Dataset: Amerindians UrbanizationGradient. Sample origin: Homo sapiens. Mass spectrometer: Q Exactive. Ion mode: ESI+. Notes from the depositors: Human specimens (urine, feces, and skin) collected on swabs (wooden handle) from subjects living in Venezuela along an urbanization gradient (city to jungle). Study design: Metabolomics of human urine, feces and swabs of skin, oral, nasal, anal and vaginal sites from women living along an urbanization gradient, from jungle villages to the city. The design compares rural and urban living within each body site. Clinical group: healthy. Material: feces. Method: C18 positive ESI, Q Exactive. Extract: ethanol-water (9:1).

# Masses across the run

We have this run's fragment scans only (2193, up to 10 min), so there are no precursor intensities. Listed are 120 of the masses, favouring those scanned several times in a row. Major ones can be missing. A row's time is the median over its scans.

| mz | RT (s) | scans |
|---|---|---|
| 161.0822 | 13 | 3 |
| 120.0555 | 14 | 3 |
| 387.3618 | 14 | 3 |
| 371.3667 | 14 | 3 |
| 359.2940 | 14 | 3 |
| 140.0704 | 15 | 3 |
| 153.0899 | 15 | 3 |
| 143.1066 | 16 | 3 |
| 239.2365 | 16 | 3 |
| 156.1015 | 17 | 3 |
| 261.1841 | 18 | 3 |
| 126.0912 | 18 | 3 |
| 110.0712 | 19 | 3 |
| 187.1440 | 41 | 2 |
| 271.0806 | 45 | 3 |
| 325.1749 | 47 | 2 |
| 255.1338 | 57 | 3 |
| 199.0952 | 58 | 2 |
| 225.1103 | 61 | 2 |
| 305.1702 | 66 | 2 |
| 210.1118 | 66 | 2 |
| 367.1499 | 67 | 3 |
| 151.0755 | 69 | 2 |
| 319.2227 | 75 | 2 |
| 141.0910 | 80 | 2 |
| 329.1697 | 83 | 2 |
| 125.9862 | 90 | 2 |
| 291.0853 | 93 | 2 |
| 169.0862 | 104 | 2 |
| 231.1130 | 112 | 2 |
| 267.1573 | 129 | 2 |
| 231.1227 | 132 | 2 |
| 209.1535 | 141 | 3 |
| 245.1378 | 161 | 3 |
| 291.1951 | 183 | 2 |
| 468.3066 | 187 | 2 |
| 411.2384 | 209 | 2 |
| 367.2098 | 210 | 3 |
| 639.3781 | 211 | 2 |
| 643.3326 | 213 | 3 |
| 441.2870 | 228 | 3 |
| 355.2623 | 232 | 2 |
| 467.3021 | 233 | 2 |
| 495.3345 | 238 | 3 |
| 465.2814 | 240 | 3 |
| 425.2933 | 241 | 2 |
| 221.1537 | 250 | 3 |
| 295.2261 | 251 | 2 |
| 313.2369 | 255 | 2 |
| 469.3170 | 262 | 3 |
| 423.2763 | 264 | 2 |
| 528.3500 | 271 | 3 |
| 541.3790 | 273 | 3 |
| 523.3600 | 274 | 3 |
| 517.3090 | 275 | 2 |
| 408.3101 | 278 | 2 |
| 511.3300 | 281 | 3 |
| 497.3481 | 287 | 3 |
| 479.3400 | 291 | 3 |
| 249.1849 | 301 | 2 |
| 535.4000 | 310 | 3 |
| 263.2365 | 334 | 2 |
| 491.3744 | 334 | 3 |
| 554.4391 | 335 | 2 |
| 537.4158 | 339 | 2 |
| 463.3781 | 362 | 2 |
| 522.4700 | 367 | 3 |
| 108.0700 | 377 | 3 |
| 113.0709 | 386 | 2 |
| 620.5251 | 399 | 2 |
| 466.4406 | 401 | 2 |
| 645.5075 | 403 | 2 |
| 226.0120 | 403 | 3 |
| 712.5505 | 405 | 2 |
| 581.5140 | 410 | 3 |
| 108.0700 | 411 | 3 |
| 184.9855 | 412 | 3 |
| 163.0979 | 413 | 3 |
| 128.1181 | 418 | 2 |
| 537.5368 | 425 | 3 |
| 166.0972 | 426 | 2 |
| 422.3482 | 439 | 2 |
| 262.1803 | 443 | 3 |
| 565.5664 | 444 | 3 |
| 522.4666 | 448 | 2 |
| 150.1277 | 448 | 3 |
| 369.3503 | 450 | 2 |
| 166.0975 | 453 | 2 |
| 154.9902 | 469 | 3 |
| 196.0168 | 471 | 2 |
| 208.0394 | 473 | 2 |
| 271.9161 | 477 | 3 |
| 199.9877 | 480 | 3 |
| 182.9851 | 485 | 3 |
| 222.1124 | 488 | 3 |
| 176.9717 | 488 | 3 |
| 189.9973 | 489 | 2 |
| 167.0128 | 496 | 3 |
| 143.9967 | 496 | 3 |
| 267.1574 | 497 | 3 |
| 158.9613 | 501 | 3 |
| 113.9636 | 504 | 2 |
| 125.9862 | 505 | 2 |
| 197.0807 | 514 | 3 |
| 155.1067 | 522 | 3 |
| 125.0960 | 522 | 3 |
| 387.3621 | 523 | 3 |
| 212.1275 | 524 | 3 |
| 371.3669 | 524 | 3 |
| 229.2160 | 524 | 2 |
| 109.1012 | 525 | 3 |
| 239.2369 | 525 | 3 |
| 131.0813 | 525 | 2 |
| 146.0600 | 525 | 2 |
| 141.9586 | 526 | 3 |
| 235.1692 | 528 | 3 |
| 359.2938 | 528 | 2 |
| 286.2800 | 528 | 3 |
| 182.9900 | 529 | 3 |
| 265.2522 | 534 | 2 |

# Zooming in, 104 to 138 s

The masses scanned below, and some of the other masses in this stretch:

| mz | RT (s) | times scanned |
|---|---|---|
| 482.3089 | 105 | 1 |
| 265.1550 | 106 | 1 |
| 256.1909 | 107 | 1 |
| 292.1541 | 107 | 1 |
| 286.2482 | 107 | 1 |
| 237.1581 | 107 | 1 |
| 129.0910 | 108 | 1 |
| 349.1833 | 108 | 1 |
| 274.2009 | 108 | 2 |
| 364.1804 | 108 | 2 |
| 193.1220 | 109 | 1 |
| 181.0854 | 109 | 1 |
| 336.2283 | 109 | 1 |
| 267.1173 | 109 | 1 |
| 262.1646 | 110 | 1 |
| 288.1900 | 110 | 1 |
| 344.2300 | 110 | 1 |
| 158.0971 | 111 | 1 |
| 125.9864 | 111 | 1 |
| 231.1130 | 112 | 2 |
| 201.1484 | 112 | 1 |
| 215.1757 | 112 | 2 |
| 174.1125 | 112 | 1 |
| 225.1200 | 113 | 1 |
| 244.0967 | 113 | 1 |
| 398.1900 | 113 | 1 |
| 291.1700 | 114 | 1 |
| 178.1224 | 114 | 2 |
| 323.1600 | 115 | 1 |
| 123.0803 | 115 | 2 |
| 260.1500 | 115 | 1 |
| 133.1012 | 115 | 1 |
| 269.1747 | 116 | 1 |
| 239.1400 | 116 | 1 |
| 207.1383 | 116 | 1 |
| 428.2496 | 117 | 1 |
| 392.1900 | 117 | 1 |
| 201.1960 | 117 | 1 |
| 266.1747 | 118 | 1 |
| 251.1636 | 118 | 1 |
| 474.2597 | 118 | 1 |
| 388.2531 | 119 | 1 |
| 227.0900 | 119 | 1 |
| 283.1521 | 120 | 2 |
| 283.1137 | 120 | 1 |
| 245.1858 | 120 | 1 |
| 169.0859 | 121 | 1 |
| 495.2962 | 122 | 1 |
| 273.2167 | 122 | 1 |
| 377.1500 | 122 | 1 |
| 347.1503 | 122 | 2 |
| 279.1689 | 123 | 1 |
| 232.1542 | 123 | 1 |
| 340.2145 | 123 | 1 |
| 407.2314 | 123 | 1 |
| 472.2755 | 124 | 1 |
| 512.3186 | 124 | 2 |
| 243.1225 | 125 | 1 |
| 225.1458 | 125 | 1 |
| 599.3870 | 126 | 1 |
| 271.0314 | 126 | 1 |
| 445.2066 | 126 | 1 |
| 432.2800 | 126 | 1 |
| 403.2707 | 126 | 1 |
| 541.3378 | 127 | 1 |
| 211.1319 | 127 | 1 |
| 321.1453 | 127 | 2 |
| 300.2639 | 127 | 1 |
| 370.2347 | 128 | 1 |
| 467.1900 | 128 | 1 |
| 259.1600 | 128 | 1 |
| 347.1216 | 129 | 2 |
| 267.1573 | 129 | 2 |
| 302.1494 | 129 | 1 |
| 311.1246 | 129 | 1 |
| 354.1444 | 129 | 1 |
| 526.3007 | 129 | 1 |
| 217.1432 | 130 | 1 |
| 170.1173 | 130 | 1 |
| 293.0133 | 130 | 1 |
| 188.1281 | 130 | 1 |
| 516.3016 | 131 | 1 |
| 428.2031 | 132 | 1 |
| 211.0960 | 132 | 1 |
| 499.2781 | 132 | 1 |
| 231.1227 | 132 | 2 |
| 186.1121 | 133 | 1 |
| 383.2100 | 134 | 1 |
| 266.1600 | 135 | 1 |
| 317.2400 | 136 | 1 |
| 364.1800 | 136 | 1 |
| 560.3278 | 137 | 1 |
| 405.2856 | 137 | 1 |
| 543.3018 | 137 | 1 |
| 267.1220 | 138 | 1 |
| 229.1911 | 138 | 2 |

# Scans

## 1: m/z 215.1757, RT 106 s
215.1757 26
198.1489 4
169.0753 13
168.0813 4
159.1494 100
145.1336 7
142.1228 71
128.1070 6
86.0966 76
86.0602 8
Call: Likely N-[5-(propanoylamino)pentyl]propanamide, CCC(=O)NCCCCCNC(=O)CC (C11H22N2O2, [M+H]+). Likely class: Carboxylic acids and derivatives.
Possible structures for C11H22N2O2 [M+H]+ (probability): N-[5-(propanoylamino)pentyl]propanamide, CCC(=O)NCCCCCNC(=O)CC (74%); not listed (26%)
Peak formulas, by exact mass: m/z 86.0602 C4H8NO+ from *CNC(=O)CC; m/z 86.0966 C5H12N+; m/z 128.1070 C7H14NO+ from *CCCCNC(=O)CC; m/z 142.1228 C8H16NO+ from *CCCCCNC(=O)CC; m/z 145.1336 C7H17N2O+ (C4H6O lost); m/z 159.1494 C8H19N2O+ from *NCCCCCNC(=O)CC; m/z 215.1757 precursor

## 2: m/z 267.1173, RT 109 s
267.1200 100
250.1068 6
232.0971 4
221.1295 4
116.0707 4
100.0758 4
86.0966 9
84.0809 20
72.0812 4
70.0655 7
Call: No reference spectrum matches. Formula candidates: C13H19N2O2S+, score 0.33; C9H19N2O7+, score 0.09. Small ions: 116.0707 C5H10NO2+, 86.0966 C5H12N+, 84.0809 C5H10N+, 72.0812 C4H10N+, 70.0655 C4H8N+. Commonly read as 86.0966 (leucine or isoleucine immonium), 84.0809 (lysine or pipecolate immonium), 70.0655 (proline immonium), though other structures fit.

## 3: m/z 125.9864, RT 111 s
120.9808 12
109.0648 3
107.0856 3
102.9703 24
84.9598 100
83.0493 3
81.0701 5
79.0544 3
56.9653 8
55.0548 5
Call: Likely calcium adduct ion: CaC3H4NO2+.

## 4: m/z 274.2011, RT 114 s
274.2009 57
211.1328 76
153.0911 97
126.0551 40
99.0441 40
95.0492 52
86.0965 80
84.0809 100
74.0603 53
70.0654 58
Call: C14H28NO4+; most likely C14H27NO4 as [M+H]+. No structure assigned.
Possible structures for C14H27NO4 [M+H]+ (probability): ethyl 3-[butyl-(3-ethoxy-3-oxopropyl)amino]propanoate, CCCCN(CCC(=O)OCC)CCC(=O)OCC (8%); CCOC(=O)C(C)(CCOCC1CCCCO1)NC (6%); not listed (86%)
Peak formulas, by exact mass: m/z 70.0654 C4H8N+; m/z 74.0603 C3H8NO+; m/z 84.0809 C5H10N+; m/z 86.0965 C5H12N+; m/z 95.0492 C6H7O+; m/z 99.0441 C5H7O2+; m/z 126.0551 C6H8NO2+; m/z 211.1328 C12H19O3+; m/z 274.2009 precursor

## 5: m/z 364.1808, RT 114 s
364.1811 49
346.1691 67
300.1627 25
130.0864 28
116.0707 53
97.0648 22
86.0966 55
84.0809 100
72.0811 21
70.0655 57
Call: Best ion formula, uncertain: C16H30NO6S+.
Peak formulas, by exact mass: m/z 70.0655 C4H8N+; m/z 72.0811 C4H10N+; m/z 84.0809 C5H10N+; m/z 86.0966 C5H12N+; m/z 97.0648 C6H9O+; m/z 116.0707 C5H10NO2+; m/z 130.0864 C6H12NO2+; m/z 300.1627 C15H26NO3S+ (CH2O2 + H2O lost); m/z 346.1691 C16H28NO5S+ (H2O lost); m/z 364.1811 precursor

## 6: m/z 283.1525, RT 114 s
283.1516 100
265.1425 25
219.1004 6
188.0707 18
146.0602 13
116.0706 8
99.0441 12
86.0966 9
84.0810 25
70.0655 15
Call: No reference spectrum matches. Formula candidates: C14H20N4NaO+, score 0.08. Precursor loses H2O to 265.1425. Small ions: 116.0706 C5H10NO2+, 86.0966 C5H12N+, 84.0810 C5H10N+, 70.0655 C4H8N+. Commonly read as 86.0966 (leucine or isoleucine immonium), 84.0810 (lysine or pipecolate immonium), 70.0655 (proline immonium), though other structures fit.

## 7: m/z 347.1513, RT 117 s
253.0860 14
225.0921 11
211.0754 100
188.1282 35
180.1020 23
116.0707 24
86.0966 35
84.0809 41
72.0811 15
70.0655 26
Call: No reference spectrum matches. No formula scored well. Small ions: 116.0707 C5H10NO2+, 86.0966 C5H12N+, 84.0809 C5H10N+, 72.0811 C4H10N+, 70.0655 C4H8N+. Commonly read as 86.0966 (leucine or isoleucine immonium), 84.0809 (lysine or pipecolate immonium), 70.0655 (proline immonium), though other structures fit.

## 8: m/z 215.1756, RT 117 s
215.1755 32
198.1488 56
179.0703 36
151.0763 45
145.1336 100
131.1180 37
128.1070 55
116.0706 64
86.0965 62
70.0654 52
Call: C11H23N2O2+; most likely C11H22N2O2 as [M+H]+. No structure assigned. Likely class: Carboxylic acids and derivatives. This scan alone may not settle the call.
Possible structures for C11H22N2O2 [M+H]+ (probability): CCCC(=O)NCCCCCNC(C)=O (in silico) (10%); CC(=O)NCCCCCNC(=O)C(C)C (in silico) (3%); not listed (87%)
Peak formulas, by exact mass: m/z 70.0654 C4H8N+; m/z 86.0965 C5H12N+; m/z 116.0706 C5H10NO2+ (C6H13N lost); m/z 128.1070 C7H14NO+ (C4H9NO lost); m/z 131.1180 C6H15N2O+ (C5H8O lost); m/z 145.1336 C7H17N2O+ (C4H6O lost); m/z 198.1488 C11H20NO2+ (NH3 lost); m/z 215.1755 precursor

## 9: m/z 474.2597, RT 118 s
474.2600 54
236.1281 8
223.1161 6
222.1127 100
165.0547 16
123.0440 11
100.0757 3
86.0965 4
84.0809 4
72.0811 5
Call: Likely Di-dihydrocaffeoyl spermidine, O=C(CCc1ccc(O)c(O)c1)NCCCCNCCCNC(=O)CCc1ccc(O)c(O)c1 (C25H35N3O6, [M+H]+). Likely class: Phenols.
Possible structures for C25H35N3O6 [M+H]+ (probability): Di-dihydrocaffeoyl spermidine, O=C(CCc1ccc(O)c(O)c1)NCCCCNCCCNC(=O)CCc1ccc(O)c(O)c1 (82%); NCCCCN(CCCNC(=O)CCc1ccc(O)c(O)c1)C(=O)CCc1ccc(O)c(O)c1 (6%); NCCCNCCCCN(C(=O)CCc1ccc(O)c(O)c1)C(=O)CCc1ccc(O)c(O)c1 (3%); NCCCN(CCCCNC(=O)CCc1ccc(O)c(O)c1)C(=O)CCc1ccc(O)c(O)c1 (3%); not listed (6%)
Peak formulas, by exact mass: m/z 72.0811 C4H10N+; m/z 123.0440 C7H7O2+ from *Cc1ccc(O)c(O)c1; m/z 165.0547 C9H9O3+ from *C(=O)CCc1ccc(O)c(O)c1; m/z 222.1127 C12H16NO3+ from *CCCNC(=O)CCc1ccc(O)c(O)c1; m/z 236.1281 C13H18NO3+ from *CCCCNC(=O)CCc1ccc(O)c(O)c1; m/z 474.2600 precursor

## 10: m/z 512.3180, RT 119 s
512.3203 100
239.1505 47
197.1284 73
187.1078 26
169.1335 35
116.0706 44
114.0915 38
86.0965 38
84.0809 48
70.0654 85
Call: C23H42N7O6+; most likely C23H41N7O6 as [M+H]+. No structure assigned. Likely class: Carboxylic acids and derivatives.
Peak formulas, by exact mass: m/z 70.0654 C4H8N+; m/z 84.0809 C5H10N+; m/z 86.0965 C5H12N+; m/z 114.0915 C6H12NO+; m/z 116.0706 C5H10NO2+; m/z 169.1335 C9H17N2O+; m/z 187.1078 C8H15N2O3+; m/z 197.1284 C10H17N2O2+; m/z 512.3203 precursor

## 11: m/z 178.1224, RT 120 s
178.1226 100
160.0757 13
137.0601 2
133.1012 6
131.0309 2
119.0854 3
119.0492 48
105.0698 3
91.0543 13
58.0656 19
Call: C11H16NO+; most likely C11H16NO as [M]+. No structure assigned.
Possible structures for C11H16NO [M]+ (probability): (2-formylphenyl)methyl-trimethylazanium, C[N+](C)(C)Cc1ccccc1C=O (19%); (3-formylphenyl)methyl-trimethylazanium, C[N+](C)(C)Cc1cccc(C=O)c1 (5%); trimethyl(phenacyl)azanium, C[N+](C)(C)CC(=O)c1ccccc1 (3%); not listed (73%)
Peak formulas, by exact mass: m/z 58.0656 C3H8N+; m/z 91.0543 C7H7+ (C4H9NO lost); m/z 105.0698 C8H9+ (C3H7NO lost); m/z 119.0492 C8H7O+ (C3H9N lost); m/z 119.0854 C9H11+ (C2H5NO lost); m/z 178.1226 precursor

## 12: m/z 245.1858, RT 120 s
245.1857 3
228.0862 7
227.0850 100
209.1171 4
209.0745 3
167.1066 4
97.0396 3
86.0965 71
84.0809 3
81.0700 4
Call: Ion formula C12H25N2O3+; adduct and structure open. Much of the strong signal is not assigned to this ion.

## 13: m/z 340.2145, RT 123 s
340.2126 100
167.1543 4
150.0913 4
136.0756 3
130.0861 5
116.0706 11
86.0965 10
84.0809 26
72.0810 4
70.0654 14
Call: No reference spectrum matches. Formula candidates: C15H34NO5S+, score 0.18; C17H31N3O2P+, score 0.11. Small ions: 167.1543 C10H19N2+, 116.0706 C5H10NO2+, 86.0965 C5H12N+, 84.0809 C5H10N+, 72.0810 C4H10N+, 70.0654 C4H8N+. Commonly read as 86.0965 (leucine or isoleucine immonium), 84.0809 (lysine or pipecolate immonium), 70.0654 (proline immonium), though other structures fit.

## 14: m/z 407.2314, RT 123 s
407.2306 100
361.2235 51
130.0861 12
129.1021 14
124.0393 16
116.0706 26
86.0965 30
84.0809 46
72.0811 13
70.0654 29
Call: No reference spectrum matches. No formula scored well. Small ions: 116.0706 C5H10NO2+, 86.0965 C5H12N+, 84.0809 C5H10N+, 72.0811 C4H10N+, 70.0654 C4H8N+. Commonly read as 86.0965 (leucine or isoleucine immonium), 84.0809 (lysine or pipecolate immonium), 70.0654 (proline immonium), though other structures fit.

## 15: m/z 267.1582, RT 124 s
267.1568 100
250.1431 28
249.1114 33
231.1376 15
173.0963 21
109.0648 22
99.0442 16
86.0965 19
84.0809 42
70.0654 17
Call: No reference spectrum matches. No formula scored well. Precursor loses 2 H2O to 231.1376. Small ions: 86.0965 C5H12N+, 84.0809 C5H10N+, 70.0654 C4H8N+. Commonly read as 86.0965 (leucine or isoleucine immonium), 84.0809 (lysine or pipecolate immonium), 70.0654 (proline immonium), though other structures fit.

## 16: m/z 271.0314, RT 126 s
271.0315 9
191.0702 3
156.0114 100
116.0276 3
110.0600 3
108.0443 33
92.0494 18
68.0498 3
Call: C9H10N4O2S2, seen as [M+H]+. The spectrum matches sulfamethizole, n1nc(C)sc1NS(=O)(=O)c1ccc(N)cc1 (MSI level 2). Belongs to Benzenoids / Benzene and substituted derivatives.
Peak formulas, by exact mass: m/z 92.0494 C6H6N+ from *c1ccc(N)cc1; m/z 108.0443 C6H6NO+; m/z 110.0600 C6H8NO+; m/z 116.0276 C3H6N3S+; m/z 156.0114 C6H6NO2S+ from *S(=O)(=O)c1ccc(N)cc1; m/z 271.0315 precursor

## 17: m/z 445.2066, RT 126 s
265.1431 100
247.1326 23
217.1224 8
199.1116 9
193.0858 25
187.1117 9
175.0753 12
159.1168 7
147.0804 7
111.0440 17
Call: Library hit: CC(C=CC1(O)C2(C)COC1(C)CC(OC1OC(CO)C(O)C(O)C1O)C2)=CC(=O)O; C21H32O10; [M+H]+. Stereochemistry is not determined. (Lipids and lipid-like molecules > Prenol lipids).
Peak formulas, by exact mass: m/z 111.0440 C6H7O2+; m/z 147.0804 C10H11O+; m/z 159.1168 C12H15+; m/z 175.0753 C11H11O2+; m/z 187.1117 C13H15O+; m/z 193.0858 C11H13O3+; m/z 199.1116 C14H15O+; m/z 217.1224 C14H17O2+; m/z 247.1326 C15H19O3+; m/z 265.1431 C15H21O4+

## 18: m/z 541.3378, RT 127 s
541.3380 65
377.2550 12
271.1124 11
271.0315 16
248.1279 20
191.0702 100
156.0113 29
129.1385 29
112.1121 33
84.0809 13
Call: C30H45N4O5+; most likely C30H44N4O5 as [M+H]+. No structure assigned.
Peak formulas, by exact mass: m/z 84.0809 C5H10N+; m/z 112.1121 C7H14N+; m/z 129.1385 C7H17N2+; m/z 191.0702 C11H11O3+; m/z 248.1279 C14H18NO3+; m/z 271.1124 C20H15O+; m/z 377.2550 C20H33N4O3+; m/z 541.3380 precursor

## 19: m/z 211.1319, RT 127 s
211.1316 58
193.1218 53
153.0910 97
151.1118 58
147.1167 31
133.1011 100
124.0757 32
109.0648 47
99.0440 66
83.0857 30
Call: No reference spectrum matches. No formula scored well. Precursor loses H2O to 193.1218, C2H4O2 to 151.1118, CH2O2 + H2O to 147.1167. Small ions: 147.1167 C11H15+, 83.0857 C6H11+.

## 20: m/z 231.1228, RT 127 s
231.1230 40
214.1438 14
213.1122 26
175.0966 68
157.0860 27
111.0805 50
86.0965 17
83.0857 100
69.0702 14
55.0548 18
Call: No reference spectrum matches. No formula scored well. Precursor loses H2O to 213.1122, C6H10O5 to 69.0702. Small ions: 86.0965 C5H12N+, 83.0857 C6H11+, 69.0702 C5H9+, 55.0548 C4H7+.

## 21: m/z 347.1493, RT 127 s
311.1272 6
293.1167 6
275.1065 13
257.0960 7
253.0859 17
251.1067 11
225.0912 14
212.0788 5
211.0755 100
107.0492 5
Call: Tentatively Oc1ccc2cc1-c1cc(ccc1O)CC(O)C(O)CC(O)C(O)C2 or a related isomer (C19H22O6, [M+H]+).
Possible structures for C19H22O6 [M+H]+ (probability): Oc1ccc2cc1-c1cc(ccc1O)CC(O)C(O)CC(O)C(O)C2 (35%); Oc1ccc2cc1-c1cc(ccc1O)CC(O)C(O)C(O)CC(O)C2 (11%); not listed (54%)
Peak formulas, by exact mass: m/z 107.0492 C7H7O+; m/z 211.0755 C14H11O2+; m/z 225.0912 C15H13O2+; m/z 251.1067 C17H15O2+; m/z 253.0859 C16H13O3+; m/z 257.0960 C19H13O+; m/z 275.1065 C19H15O2+; m/z 293.1167 C19H17O3+ (3 H2O lost); m/z 311.1272 C19H19O4+ (2 H2O lost)

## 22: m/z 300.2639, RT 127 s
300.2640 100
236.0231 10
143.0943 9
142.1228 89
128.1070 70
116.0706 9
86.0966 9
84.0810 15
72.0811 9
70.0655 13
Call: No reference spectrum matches. Formula candidates: C16H34N3O2+, score 0.90. If right, neutral C16H33N3O2, [M+H]+. If C16H34N3O2+: assigned ions: 142.1228 C8H16NO+, 128.1070 C7H14NO+, 116.0706 C5H10NO2+, 86.0966 C5H12N+, 84.0810 C5H10N+, 72.0811 C4H10N+, 70.0655 C4H8N+.

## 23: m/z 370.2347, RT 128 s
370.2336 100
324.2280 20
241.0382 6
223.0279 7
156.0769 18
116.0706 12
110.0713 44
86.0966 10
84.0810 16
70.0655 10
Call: Best ion formula, uncertain: C18H32N3O5+. This scan alone may not settle the call.
Peak formulas, by exact mass: m/z 70.0655 C4H8N+; m/z 84.0810 C5H10N+; m/z 86.0966 C5H12N+; m/z 110.0713 C5H8N3+; m/z 116.0706 C5H10NO2+; m/z 156.0769 C6H10N3O2+; m/z 324.2280 C17H30N3O3+ (CH2O2 lost); m/z 370.2336 precursor

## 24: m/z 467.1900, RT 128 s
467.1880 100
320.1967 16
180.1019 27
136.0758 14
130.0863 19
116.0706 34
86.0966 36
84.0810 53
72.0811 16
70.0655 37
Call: Appears at about the same time as scan 17, and together they fit one molecule, C21H32O10, as [M+H]+ there and [M+Na]+ here. Without that clue: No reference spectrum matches. Formula candidates: C18H31N2O12+, score 0.10. Small ions: 116.0706 C5H10NO2+, 86.0966 C5H12N+, 84.0810 C5H10N+, 72.0811 C4H10N+, 70.0655 C4H8N+. Commonly read as 86.0966 (leucine or isoleucine immonium), 84.0810 (lysine or pipecolate immonium), 70.0655 (proline immonium), though other structures fit.

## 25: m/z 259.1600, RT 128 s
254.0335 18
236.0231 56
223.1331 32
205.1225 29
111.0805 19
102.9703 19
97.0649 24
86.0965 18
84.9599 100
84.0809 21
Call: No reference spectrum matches. No formula scored well. Small ions: 86.0965 C5H12N+, 84.0809 C5H10N+. Commonly read as 86.0965 (leucine or isoleucine immonium), 84.0809 (lysine or pipecolate immonium), though other structures fit.

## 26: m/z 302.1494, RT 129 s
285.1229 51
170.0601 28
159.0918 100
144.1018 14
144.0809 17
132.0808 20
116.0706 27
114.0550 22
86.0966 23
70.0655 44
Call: [M+H]+ of C16H19N3O3; probably trp-pro, NC(Cc1c[nH]c2ccccc12)C(=O)N1CCCC1C(=O)O or a near isomer. Likely class: Carboxylic acids and derivatives.
Peak formulas, by exact mass: m/z 70.0655 C4H8N+; m/z 86.0966 C5H12N+; m/z 114.0550 C5H8NO2+; m/z 116.0706 C5H10NO2+; m/z 132.0808 C9H10N+; m/z 144.0809 C10H10N+; m/z 144.1018 C7H14NO2+; m/z 159.0918 C10H11N2+; m/z 170.0601 C11H8NO+; m/z 285.1229 C16H17N2O3+ (NH3 lost)

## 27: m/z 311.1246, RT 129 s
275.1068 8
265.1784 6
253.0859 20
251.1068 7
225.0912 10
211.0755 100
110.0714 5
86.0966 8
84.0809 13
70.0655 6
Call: Best ion formula, uncertain: C14H19N2O6+. This spectrum alone may not be enough to confirm it. Much of the strong signal is not assigned to this ion.

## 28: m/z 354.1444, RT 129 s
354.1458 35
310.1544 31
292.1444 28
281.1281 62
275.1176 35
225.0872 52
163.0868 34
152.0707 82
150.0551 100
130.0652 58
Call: C19H20N3O4+; most likely C19H19N3O4 as [M+H]+. No structure assigned.
Possible structures for C19H19N3O4 [M+H]+ (probability): Cc1ncc(CO)c(C2NC(C(=O)O)Cc3c2[nH]c2ccccc32)c1O (46%); Cc1ncc(CO)c(C=NC(Cc2c[nH]c3ccccc23)C(=O)O)c1O (9%); O=C(O)C1=CC(=CC=NC(Cc2c[nH]c3ccccc23)C(=O)O)CCN1 (3%); not listed (42%)
Peak formulas, by exact mass: m/z 130.0652 C9H8N+; m/z 150.0551 C8H8NO2+; m/z 152.0707 C8H10NO2+; m/z 163.0868 C9H11N2O+; m/z 225.0872 C10H13N2O4+; m/z 275.1176 C18H15N2O+ (CH5NO3 lost); m/z 281.1281 C17H17N2O2+ (C2H3NO2 lost); m/z 292.1444 C18H18N3O+ (CH2O3 lost); m/z 310.1544 C18H20N3O2+ (CO2 lost); m/z 354.1458 precursor

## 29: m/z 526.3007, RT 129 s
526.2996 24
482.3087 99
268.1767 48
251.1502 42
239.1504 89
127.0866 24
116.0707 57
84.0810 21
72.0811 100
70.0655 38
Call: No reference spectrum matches. No formula scored well. Small ions: 116.0707 C5H10NO2+, 84.0810 C5H10N+, 72.0811 C4H10N+, 70.0655 C4H8N+. Commonly read as 84.0810 (lysine or pipecolate immonium), 70.0655 (proline immonium), though other structures fit.

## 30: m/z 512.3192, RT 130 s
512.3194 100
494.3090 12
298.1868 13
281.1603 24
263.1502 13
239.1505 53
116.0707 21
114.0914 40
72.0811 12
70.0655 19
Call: C23H42N7O6+; most likely C23H41N7O6 as [M+H]+. No structure assigned. Likely class: Carboxylic acids and derivatives.
Peak formulas, by exact mass: m/z 70.0655 C4H8N+; m/z 72.0811 C4H10N+; m/z 114.0914 C6H12NO+; m/z 116.0707 C5H10NO2+; m/z 281.1603 C13H21N4O3+; m/z 298.1868 C13H24N5O3+; m/z 494.3090 C23H40N7O5+ (H2O lost); m/z 512.3194 precursor

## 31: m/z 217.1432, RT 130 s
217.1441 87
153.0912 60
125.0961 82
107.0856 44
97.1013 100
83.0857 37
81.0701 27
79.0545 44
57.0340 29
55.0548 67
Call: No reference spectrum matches. No formula scored well. Small ions: 97.1013 C7H13+, 83.0857 C6H11+, 81.0701 C6H9+, 57.0340 C3H5O+, 55.0548 C4H7+.

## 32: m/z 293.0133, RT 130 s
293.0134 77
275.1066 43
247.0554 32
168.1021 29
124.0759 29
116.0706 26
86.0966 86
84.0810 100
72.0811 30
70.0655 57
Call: Appears at about the same time as scan 16, and the two masses fit one molecule, C9H10N4O2S2, as [M+H]+ there and [M+Na]+ here. That would make the ion C9H10N4NaO2S2+.

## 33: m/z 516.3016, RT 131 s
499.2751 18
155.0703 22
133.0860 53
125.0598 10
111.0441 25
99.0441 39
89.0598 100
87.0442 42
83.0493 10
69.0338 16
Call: Best ion formula, uncertain: C22H46NO12+.
Possible structures for C22H42O12 [M+NH4]+ (probability): OCCOCCOCCOCCOC1COC2C(OCCOCCOCCOCCO)COC12 (28%); O=C(CCCCC(=O)OCCOCCOCCOCCO)OCCOCCOCCOCCO (6%); OCCOCCOCCOCCOCCOC1COC2C(OCCOCCOCCO)COC12 (in silico) (3%); not listed (63%)
Peak formulas, by exact mass: m/z 69.0338 C4H5O+; m/z 83.0493 C5H7O+; m/z 87.0442 C4H7O2+; m/z 89.0598 C4H9O2+; m/z 99.0441 C5H7O2+; m/z 111.0441 C6H7O2+; m/z 125.0598 C7H9O2+; m/z 155.0703 C8H11O3+; m/z 499.2751 C22H43O12+ (NH3 lost)

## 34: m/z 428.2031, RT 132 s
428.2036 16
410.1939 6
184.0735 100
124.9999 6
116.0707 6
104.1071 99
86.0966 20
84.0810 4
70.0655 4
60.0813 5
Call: Likely the lipid LPC 9:1;O2 (C17H34NO9P, [M+H]+).
Peak formulas, by exact mass: m/z 60.0813 C3H10N+; m/z 86.0966 C5H12N+; m/z 104.1071 C5H14NO+; m/z 116.0707 C5H10NO2+; m/z 124.9999 C2H6O4P+; m/z 184.0735 C5H15NO4P+; m/z 410.1939 C17H33NO8P+ (H2O lost); m/z 428.2036 precursor

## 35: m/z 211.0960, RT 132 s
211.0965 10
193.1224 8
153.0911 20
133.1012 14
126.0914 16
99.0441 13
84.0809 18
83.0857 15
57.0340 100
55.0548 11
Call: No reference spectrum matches. No formula scored well. Small ions: 83.0857 C6H11+, 57.0340 C3H5O+, 55.0548 C4H7+.

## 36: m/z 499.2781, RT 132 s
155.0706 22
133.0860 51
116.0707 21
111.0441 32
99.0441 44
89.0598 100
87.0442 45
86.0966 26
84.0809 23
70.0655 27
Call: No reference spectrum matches. No formula scored well. Small ions: 116.0707 C5H10NO2+, 89.0598 C4H9O2+, 87.0442 C4H7O2+, 86.0966 C5H12N+, 84.0809 C5H10N+, 70.0655 C4H8N+. Commonly read as 89.0598 (polyethylene glycol unit), 86.0966 (leucine or isoleucine immonium), 84.0809 (lysine or pipecolate immonium), though other structures fit.

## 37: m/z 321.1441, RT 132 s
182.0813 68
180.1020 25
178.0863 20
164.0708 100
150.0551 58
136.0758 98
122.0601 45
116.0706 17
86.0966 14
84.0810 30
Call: Best ion formula, uncertain: C16H21N2O5+. This spectrum alone may not be enough to confirm it.
Peak formulas, by exact mass: m/z 84.0810 C5H10N+; m/z 86.0966 C5H12N+; m/z 116.0706 C5H10NO2+; m/z 122.0601 C7H8NO+; m/z 136.0758 C8H10NO+; m/z 150.0551 C8H8NO2+; m/z 164.0708 C9H10NO2+; m/z 178.0863 C10H12NO2+; m/z 180.1020 C10H14NO2+; m/z 182.0813 C9H12NO3+

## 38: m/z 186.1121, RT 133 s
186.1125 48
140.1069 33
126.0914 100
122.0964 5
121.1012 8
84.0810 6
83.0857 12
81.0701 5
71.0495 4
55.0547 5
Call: Ion formula C9H16NO3+; adduct and structure open. This scan alone may not settle the call.
Peak formulas, by exact mass: m/z 55.0547 C4H7+; m/z 81.0701 C6H9+; m/z 83.0857 C6H11+; m/z 84.0810 C5H10N+; m/z 122.0964 C8H12N+ (CH2O2 + H2O lost); m/z 126.0914 C7H12NO+ (C2H4O2 lost); m/z 140.1069 C8H14NO+ (CH2O2 lost); m/z 186.1125 precursor

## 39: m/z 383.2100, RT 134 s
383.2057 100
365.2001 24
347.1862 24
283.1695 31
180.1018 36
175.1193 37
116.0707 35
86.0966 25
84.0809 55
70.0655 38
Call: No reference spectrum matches. Formula candidates: C20H32ClN2O3+, score 0.15; C21H27N4O3+, score 0.13. Precursor loses H2O to 365.2001. Small ions: 116.0707 C5H10NO2+, 86.0966 C5H12N+, 84.0809 C5H10N+, 70.0655 C4H8N+. Commonly read as 86.0966 (leucine or isoleucine immonium), 84.0809 (lysine or pipecolate immonium), 70.0655 (proline immonium), though other structures fit.

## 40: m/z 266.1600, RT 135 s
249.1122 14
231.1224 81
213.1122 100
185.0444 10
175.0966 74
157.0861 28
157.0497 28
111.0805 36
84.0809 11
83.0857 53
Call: Tentatively the lipid MG 8:1;O2 (C11H20O6, [M+NH4]+).
Peak formulas, by exact mass: m/z 83.0857 C6H11+; m/z 111.0805 C7H11O+; m/z 157.0861 C8H13O3+; m/z 175.0966 C8H15O4+ (C3H9NO2 lost); m/z 213.1122 C11H17O4+ (2 H2O + NH3 lost); m/z 231.1224 C11H19O5+ (H2O + NH3 lost)

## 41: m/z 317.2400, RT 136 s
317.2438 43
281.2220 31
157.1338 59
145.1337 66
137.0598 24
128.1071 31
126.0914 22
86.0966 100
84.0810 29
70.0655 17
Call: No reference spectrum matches. No formula scored well. Small ions: 86.0966 C5H12N+, 84.0810 C5H10N+, 70.0655 C4H8N+. Commonly read as 86.0966 (leucine or isoleucine immonium), 84.0810 (lysine or pipecolate immonium), 70.0655 (proline immonium), though other structures fit.

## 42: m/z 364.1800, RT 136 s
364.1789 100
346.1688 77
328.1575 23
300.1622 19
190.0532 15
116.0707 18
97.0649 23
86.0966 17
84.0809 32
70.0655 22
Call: Best ion formula, uncertain: C16H30NO6S+. This scan alone may not settle the call.
Peak formulas, by exact mass: m/z 70.0655 C4H8N+; m/z 84.0809 C5H10N+; m/z 86.0966 C5H12N+; m/z 97.0649 C6H9O+; m/z 116.0707 C5H10NO2+; m/z 190.0532 C7H12NO3S+; m/z 300.1622 C15H26NO3S+ (CH2O2 + H2O lost); m/z 328.1575 C16H26NO4S+ (2 H2O lost); m/z 346.1688 C16H28NO5S+ (H2O lost); m/z 364.1789 precursor

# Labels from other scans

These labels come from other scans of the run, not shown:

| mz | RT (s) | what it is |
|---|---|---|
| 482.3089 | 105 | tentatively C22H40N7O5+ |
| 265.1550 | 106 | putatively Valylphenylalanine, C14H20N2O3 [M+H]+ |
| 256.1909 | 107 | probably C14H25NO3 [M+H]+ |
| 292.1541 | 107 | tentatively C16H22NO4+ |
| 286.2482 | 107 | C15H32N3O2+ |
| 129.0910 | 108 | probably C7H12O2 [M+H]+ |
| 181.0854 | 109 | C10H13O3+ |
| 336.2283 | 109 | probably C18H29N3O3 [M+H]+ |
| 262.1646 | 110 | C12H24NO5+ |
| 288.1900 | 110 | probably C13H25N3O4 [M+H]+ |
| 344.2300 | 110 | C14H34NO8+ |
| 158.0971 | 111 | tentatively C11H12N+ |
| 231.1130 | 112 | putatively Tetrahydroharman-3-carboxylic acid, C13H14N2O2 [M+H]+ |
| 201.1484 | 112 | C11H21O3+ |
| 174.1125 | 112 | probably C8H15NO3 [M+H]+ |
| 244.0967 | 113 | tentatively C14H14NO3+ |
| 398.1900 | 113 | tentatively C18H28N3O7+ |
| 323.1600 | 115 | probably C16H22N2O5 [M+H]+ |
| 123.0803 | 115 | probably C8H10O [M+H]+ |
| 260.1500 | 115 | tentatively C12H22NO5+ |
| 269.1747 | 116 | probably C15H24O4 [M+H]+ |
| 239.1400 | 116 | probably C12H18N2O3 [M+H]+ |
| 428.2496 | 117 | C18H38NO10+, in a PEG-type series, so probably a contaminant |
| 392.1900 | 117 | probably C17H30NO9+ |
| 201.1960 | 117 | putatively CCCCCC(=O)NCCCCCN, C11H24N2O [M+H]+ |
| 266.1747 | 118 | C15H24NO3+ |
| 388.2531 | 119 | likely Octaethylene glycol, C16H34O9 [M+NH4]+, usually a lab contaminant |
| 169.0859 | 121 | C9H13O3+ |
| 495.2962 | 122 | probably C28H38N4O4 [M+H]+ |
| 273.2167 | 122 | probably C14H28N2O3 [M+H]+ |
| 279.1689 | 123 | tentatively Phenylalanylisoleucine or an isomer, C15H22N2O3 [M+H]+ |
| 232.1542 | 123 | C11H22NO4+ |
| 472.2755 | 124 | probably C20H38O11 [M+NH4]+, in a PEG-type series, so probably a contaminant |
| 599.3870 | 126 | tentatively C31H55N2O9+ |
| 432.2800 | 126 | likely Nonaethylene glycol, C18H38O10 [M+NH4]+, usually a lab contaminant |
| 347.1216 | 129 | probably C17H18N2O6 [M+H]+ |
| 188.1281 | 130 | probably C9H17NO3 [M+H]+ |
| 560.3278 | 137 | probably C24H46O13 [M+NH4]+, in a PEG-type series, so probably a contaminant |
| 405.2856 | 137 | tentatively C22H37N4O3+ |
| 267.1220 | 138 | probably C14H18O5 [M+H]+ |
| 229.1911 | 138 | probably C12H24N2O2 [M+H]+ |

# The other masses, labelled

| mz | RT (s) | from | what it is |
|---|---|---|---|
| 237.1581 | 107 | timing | probably [M+Na]+ of the molecule that gives 215.1757 (likely N-[5-(propanoylamino)pentyl]propanamide), usually a lab contaminant |
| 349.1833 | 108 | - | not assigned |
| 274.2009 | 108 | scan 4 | probably C14H27NO4 [M+H]+ |
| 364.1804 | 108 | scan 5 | tentatively C16H30NO6S+ |
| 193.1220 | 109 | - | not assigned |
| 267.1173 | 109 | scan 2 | not assigned |
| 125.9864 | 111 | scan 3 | probably a calcium adduct ion |
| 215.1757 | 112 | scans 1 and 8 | likely N-[5-(propanoylamino)pentyl]propanamide, C11H22N2O2 [M+H]+, usually a lab contaminant |
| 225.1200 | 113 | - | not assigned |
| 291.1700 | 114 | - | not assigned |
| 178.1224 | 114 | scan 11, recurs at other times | probably C11H16NO [M]+ (perhaps background, or a peak's tail) |
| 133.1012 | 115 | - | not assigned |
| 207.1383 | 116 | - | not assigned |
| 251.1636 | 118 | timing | probably [M+H-H2O]+ of the molecule that gives 269.1747 (C15H24O4) |
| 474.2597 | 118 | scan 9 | likely Di-dihydrocaffeoyl spermidine, C25H35N3O6 [M+H]+ |
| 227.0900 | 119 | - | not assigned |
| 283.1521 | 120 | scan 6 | not assigned |
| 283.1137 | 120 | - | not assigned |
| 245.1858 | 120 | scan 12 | probably C12H25N2O3+ (the spectrum may be mixed) |
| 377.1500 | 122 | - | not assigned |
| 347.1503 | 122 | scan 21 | tentatively Oc1ccc2cc1-c1cc(ccc1O)CC(O)C(O)CC(O)C(O)C2 or an isomer, C19H22O6 [M+H]+ |
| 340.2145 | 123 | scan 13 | not assigned |
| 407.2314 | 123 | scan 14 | not assigned |
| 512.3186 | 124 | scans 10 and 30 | probably C23H41N7O6 [M+H]+ |
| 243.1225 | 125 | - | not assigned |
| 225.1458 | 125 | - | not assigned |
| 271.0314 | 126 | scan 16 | putatively sulfamethizole, C9H10N4O2S2 [M+H]+, often an added standard |
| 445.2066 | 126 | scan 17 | putatively CC(C=CC1(O)C2(C)COC1(C)CC(OC1OC(CO)C(O)C(O)C1O)C2)=CC(=O)O or an isomer, C21H32O10 [M+H]+ |
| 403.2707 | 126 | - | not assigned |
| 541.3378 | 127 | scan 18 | probably C30H44N4O5 [M+H]+ |
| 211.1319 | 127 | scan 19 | not assigned |
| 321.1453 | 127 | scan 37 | tentatively C16H21N2O5+ |
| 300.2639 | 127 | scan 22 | not assigned |
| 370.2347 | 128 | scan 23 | tentatively C18H32N3O5+ |
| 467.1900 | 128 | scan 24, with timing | probably [M+Na]+ of the molecule that gives 445.2066 (C21H32O10) |
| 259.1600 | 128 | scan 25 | not assigned |
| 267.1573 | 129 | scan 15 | not assigned |
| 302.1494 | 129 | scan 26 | likely trp-pro or an isomer, C16H19N3O3 [M+H]+ |
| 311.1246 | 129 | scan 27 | tentatively C14H19N2O6+ (the spectrum may be mixed) |
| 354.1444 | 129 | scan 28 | probably C19H19N3O4 [M+H]+ |
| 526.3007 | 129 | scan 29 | not assigned |
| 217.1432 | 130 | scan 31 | not assigned |
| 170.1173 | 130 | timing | probably [M+H-H2O]+ of the molecule that gives 188.1281 (C9H17NO3) |
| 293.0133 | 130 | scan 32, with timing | probably [M+Na]+ of the molecule that gives 271.0314 (putatively sulfamethizole), often an added standard |
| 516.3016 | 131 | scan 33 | tentatively C22H46NO12+, in a PEG-type series, so probably a contaminant |
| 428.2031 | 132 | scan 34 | likely LPC 9:1;O2, C17H34NO9P [M+H]+ |
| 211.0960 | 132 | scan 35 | not assigned |
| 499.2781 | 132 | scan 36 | not assigned |
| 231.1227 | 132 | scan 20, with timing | probably [M+H-H2O]+ of the molecule that gives 266.1600 (tentatively MG 8:1;O2) |
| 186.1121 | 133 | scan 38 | probably C9H16NO3+ |
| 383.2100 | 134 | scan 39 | not assigned |
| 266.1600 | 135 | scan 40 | tentatively MG 8:1;O2, C11H20O6 [M+NH4]+ |
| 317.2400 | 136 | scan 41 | not assigned |
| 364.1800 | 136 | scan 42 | tentatively C16H30NO6S+ |
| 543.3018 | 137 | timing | probably [M+H]+ of the molecule that gives 560.3278 (C24H46O13), in a PEG-type series, so probably a contaminant |

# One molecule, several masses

- At 112 s, 2 masses probably come from one molecule, likely N-[5-(propanoylamino)pentyl]propanamide (C11H22N2O2), usually a lab contaminant: 215.1757 [M+H]+ and 237.1581 [M+Na]+.
- At 116 s, 2 masses probably come from one molecule, C15H24O4: 269.1747 [M+H]+ and 251.1636 [M+H-H2O]+.
- At 126 s, 2 masses probably come from one molecule, putatively sulfamethizole (C9H10N4O2S2), often an added standard: 271.0314 [M+H]+ and 293.0133 [M+Na]+.
- At 126 s, 2 masses probably come from one molecule, putatively CC(C=CC1(O)C2(C)COC1(C)CC(OC1OC(CO)C(O)C(O)C1O)C2)=CC(=O)O or an isomer (C21H32O10): 445.2066 [M+H]+ and 467.1900 [M+Na]+.
- At 130 s, 2 masses probably come from one molecule, C9H17NO3: 188.1281 [M+H]+ and 170.1173 [M+H-H2O]+.
- At 135 s, 2 masses probably come from one molecule, tentatively MG 8:1;O2 (C11H20O6): 266.1600 [M+NH4]+ and 231.1227 [M+H-H2O]+.
- At 137 s, 2 masses probably come from one molecule, C24H46O13, in a PEG-type series, so probably a contaminant: 560.3278 [M+NH4]+ and 543.3018 [M+H]+.